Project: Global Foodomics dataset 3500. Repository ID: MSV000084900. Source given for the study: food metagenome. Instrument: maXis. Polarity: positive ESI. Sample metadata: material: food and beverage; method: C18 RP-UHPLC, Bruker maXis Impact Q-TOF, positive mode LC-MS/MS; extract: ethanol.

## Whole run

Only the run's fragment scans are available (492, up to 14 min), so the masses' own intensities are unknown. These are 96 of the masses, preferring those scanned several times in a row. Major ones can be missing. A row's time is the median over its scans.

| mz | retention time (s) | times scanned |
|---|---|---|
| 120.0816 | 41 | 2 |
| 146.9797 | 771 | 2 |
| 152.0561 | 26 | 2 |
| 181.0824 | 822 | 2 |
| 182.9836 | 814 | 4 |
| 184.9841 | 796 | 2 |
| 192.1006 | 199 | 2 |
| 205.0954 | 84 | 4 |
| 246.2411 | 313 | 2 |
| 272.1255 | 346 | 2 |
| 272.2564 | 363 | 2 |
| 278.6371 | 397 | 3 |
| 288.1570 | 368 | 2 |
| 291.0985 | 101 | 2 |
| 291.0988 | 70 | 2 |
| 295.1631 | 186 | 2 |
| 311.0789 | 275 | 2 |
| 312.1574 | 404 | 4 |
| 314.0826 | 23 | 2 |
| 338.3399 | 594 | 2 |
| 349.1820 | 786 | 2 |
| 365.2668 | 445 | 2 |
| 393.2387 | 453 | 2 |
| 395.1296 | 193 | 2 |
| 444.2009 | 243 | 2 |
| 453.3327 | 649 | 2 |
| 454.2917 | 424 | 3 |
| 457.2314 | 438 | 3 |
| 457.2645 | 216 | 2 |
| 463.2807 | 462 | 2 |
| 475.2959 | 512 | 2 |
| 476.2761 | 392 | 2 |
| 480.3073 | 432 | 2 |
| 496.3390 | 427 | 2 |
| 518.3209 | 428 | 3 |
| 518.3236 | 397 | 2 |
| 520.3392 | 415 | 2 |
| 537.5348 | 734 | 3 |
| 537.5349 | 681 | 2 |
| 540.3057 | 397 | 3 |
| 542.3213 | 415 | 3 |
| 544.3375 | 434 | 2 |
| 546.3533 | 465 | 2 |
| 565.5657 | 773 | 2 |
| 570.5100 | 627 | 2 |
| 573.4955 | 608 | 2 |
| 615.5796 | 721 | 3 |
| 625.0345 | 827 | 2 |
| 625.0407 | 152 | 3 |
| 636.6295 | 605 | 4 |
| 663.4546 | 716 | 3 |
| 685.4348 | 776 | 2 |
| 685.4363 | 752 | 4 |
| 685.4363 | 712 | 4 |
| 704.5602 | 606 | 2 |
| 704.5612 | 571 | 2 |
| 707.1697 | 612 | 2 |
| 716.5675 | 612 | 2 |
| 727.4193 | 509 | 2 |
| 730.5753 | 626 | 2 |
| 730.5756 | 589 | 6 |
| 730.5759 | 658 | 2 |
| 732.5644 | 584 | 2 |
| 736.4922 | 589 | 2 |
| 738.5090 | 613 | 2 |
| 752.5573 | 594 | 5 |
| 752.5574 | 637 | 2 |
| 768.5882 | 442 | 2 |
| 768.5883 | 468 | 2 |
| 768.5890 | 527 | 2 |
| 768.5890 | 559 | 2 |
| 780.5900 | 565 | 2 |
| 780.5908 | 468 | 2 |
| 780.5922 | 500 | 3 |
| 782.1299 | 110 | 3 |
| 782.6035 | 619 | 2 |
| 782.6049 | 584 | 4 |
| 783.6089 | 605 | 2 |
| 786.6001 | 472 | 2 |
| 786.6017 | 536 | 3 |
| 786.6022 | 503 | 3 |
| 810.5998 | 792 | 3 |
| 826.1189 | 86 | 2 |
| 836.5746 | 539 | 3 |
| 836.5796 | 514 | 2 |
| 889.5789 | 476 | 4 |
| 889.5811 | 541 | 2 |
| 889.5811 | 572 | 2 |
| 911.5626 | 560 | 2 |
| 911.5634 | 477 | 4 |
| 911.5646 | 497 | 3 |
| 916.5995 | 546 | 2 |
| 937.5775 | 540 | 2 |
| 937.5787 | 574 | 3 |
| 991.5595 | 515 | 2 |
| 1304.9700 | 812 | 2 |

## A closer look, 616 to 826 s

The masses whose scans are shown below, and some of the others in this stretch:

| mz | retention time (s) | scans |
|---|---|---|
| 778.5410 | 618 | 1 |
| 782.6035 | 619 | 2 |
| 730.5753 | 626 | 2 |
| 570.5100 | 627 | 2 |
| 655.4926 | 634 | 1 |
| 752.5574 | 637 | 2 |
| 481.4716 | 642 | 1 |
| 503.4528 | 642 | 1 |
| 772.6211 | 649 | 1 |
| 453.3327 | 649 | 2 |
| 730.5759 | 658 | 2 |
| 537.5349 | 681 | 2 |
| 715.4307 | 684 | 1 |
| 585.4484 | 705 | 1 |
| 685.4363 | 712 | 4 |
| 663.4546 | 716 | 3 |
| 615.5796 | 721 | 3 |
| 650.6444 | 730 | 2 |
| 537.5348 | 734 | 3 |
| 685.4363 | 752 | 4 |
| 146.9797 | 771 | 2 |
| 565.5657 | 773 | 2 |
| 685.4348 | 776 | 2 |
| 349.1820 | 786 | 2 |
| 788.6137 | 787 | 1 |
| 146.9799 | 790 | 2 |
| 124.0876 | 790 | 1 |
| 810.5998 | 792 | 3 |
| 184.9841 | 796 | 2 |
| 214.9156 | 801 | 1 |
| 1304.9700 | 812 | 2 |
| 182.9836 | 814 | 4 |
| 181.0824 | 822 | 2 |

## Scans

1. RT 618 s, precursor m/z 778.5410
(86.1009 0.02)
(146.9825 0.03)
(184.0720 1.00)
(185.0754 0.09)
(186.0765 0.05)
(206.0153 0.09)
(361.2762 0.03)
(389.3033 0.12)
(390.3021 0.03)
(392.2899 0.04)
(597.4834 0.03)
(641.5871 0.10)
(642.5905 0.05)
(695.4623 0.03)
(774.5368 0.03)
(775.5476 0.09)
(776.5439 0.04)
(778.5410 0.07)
C44H77NO8P+; most likely C44H76NO8P as [M+H]+. No structure assigned. Class: Glycerophospholipids.
Annotated peaks: 778.5410: precursor; 641.5871: C43H77O3+; 389.3033: C25H41O3+; 184.0720: C5H15NO4P+

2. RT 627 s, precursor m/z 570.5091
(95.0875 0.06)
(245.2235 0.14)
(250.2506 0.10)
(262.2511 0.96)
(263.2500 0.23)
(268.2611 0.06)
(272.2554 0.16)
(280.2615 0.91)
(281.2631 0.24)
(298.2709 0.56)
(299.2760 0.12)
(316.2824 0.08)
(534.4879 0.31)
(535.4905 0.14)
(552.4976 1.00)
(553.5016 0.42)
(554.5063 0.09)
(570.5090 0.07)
C34H68NO5+; most likely C34H67NO5 as [M+H]+. No structure assigned.
Annotated peaks: 570.5090: precursor; 552.4976: C34H66NO4+; 534.4879: C34H64NO3+; 316.2824: C18H38NO3+; 298.2709: C18H36NO2+; 280.2615: C18H34NO+; 272.2554: C16H34NO2+; 268.2611: C17H34NO+; 262.2511: C18H32N+; 250.2506: C17H32N+; 95.0875: C7H11+

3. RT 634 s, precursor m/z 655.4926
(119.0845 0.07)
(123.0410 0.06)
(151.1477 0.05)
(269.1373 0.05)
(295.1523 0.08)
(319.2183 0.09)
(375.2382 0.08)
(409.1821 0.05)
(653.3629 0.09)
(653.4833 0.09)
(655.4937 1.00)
Tentative composition C39H68NaO6+. This scan alone may not settle the call.

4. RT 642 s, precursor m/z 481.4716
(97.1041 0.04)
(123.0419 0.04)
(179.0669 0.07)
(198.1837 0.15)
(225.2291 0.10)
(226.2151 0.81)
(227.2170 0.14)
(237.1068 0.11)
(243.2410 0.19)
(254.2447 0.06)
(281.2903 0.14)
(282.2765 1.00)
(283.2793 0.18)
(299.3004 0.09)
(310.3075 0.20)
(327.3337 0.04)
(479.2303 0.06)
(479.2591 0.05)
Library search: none. Candidate ion formulas, none certain: C30H61N2O2+ 0.51. Top candidate: [M+H]+ of C30H60N2O2. Under C30H61N2O2+: assigned ions: 327.3337 C20H43N2O+, 310.3075 C20H40NO+, 282.2765 C18H36NO+, 243.2410 C14H31N2O+, 226.2151 C14H28NO+, 198.1837 C12H24NO+.

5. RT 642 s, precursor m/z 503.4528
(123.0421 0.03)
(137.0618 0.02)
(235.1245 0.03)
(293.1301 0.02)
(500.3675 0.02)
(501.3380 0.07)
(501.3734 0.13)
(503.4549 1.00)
Ion formula C30H60N2NaO2+; adduct and structure open. Another ion of the same compound would help confirm this.

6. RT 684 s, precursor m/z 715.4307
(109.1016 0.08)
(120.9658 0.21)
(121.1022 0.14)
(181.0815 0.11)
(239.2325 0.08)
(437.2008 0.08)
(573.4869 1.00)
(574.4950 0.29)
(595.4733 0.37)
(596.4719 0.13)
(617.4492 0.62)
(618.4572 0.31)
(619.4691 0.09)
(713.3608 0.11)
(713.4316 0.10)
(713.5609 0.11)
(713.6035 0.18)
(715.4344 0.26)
Likely the lipid PA 36:6 (C39H65O8P, [M+Na]+).
Annotated peaks: 715.4344: precursor; 619.4691: C39H64NaO4+; 617.4492: C39H62NaO4+; 595.4733: C37H64NaO4+; 573.4869: C37H65O4+; 181.0815: C8H14NaO3+; 121.1022: C9H13+; 109.1016: C8H13+

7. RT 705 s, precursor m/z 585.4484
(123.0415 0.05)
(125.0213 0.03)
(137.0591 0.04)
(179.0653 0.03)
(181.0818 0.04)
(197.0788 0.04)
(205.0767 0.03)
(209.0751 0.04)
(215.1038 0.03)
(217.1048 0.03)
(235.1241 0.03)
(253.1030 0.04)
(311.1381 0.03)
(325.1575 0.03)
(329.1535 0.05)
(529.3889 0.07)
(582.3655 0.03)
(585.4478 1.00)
Tentative composition C35H62NaO5+. Another ion of the same compound would help confirm this.

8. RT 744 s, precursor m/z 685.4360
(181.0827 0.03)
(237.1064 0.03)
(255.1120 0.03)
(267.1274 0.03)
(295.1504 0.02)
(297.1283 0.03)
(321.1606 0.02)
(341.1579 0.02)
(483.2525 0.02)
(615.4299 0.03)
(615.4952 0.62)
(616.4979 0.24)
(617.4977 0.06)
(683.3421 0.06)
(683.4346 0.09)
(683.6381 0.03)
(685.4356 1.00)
Reads as siloxane background ion. This scan alone may not settle the call.

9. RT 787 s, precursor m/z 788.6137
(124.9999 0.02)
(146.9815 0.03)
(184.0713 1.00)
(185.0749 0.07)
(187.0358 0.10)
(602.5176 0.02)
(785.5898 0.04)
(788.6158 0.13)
Likely the lipid PC 36:1 (C44H86NO8P, [M+H]+). This scan alone may not settle the call.
Annotated peaks: 788.6158: precursor; 187.0358: C4H12O6P+; 184.0713: C5H15NO4P+

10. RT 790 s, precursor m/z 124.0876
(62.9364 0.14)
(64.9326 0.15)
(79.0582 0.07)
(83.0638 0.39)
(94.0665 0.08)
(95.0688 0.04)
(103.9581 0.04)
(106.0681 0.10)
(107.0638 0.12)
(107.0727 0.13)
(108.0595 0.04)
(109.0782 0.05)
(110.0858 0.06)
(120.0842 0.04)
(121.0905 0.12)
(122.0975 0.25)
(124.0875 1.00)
Ion formula C6H10N3+; adduct and structure open. This scan alone may not settle the call.

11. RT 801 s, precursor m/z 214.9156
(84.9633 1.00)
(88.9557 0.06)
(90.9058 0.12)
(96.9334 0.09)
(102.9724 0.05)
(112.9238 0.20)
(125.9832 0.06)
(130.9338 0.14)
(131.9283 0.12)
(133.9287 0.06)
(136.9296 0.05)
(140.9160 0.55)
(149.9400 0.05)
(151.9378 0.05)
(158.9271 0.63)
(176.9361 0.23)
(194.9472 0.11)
Reads as inorganic or metal-containing ion.

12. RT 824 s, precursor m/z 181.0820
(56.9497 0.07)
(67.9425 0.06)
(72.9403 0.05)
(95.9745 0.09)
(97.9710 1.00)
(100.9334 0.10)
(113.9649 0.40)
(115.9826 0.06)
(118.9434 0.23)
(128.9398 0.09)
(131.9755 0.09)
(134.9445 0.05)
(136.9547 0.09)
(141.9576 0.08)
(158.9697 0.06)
Reads as inorganic or metal-containing ion.

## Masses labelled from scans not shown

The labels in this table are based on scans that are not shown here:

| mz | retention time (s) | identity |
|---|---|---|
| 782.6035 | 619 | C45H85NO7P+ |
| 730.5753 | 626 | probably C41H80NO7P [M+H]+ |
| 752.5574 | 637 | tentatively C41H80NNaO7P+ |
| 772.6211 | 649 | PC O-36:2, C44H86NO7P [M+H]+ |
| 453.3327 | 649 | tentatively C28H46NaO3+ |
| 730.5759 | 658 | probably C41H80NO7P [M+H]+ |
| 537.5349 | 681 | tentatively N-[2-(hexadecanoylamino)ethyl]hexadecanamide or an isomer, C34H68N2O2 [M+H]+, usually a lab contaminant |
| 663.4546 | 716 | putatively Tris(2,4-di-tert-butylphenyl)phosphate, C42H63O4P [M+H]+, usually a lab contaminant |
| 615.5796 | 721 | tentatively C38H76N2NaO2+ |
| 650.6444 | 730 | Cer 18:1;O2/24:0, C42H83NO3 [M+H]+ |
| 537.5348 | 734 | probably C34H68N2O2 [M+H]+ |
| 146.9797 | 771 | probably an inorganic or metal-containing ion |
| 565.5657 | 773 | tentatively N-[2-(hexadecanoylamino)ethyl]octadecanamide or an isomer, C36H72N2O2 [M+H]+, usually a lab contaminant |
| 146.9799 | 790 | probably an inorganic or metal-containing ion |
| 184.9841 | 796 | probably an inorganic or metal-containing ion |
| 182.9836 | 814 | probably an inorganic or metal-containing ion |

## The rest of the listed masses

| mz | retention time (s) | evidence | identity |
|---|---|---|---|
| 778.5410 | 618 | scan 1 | probably C44H76NO8P [M+H]+ |
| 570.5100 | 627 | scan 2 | probably C34H67NO5 [M+H]+ |
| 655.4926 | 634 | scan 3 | tentatively C39H68NaO6+ |
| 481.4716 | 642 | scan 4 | not assigned |
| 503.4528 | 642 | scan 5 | probably C30H60N2NaO2+ |
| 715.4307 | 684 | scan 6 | likely PA 36:6, C39H65O8P [M+Na]+ |
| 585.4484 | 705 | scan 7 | tentatively C35H62NaO5+ |
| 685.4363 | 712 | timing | probably [M+Na]+ of the molecule that gives 663.4546 (putatively Tris(2,4-di-tert-butylphenyl)phosphate), usually a lab contaminant |
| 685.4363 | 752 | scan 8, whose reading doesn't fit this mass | not assigned |
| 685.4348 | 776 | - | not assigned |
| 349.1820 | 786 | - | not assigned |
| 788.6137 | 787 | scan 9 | likely PC 36:1, C44H86NO8P [M+H]+ |
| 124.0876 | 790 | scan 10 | probably C6H10N3+ |
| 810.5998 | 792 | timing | probably [M+Na]+ of the molecule that gives 788.6137 (likely PC 36:1) |
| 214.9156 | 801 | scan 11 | probably an inorganic or metal-containing ion |
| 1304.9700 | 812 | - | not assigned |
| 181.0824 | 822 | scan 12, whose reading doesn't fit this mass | not assigned |

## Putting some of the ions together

- At 716 s, 2 masses probably come from one molecule, putatively Tris(2,4-di-tert-butylphenyl)phosphate (C42H63O4P), usually a lab contaminant: 663.4546 [M+H]+ and 685.4363 [M+Na]+.
- At 787 s, 2 masses probably come from one molecule, likely PC 36:1 (C44H86NO8P): 788.6137 [M+H]+ and 810.5998 [M+Na]+.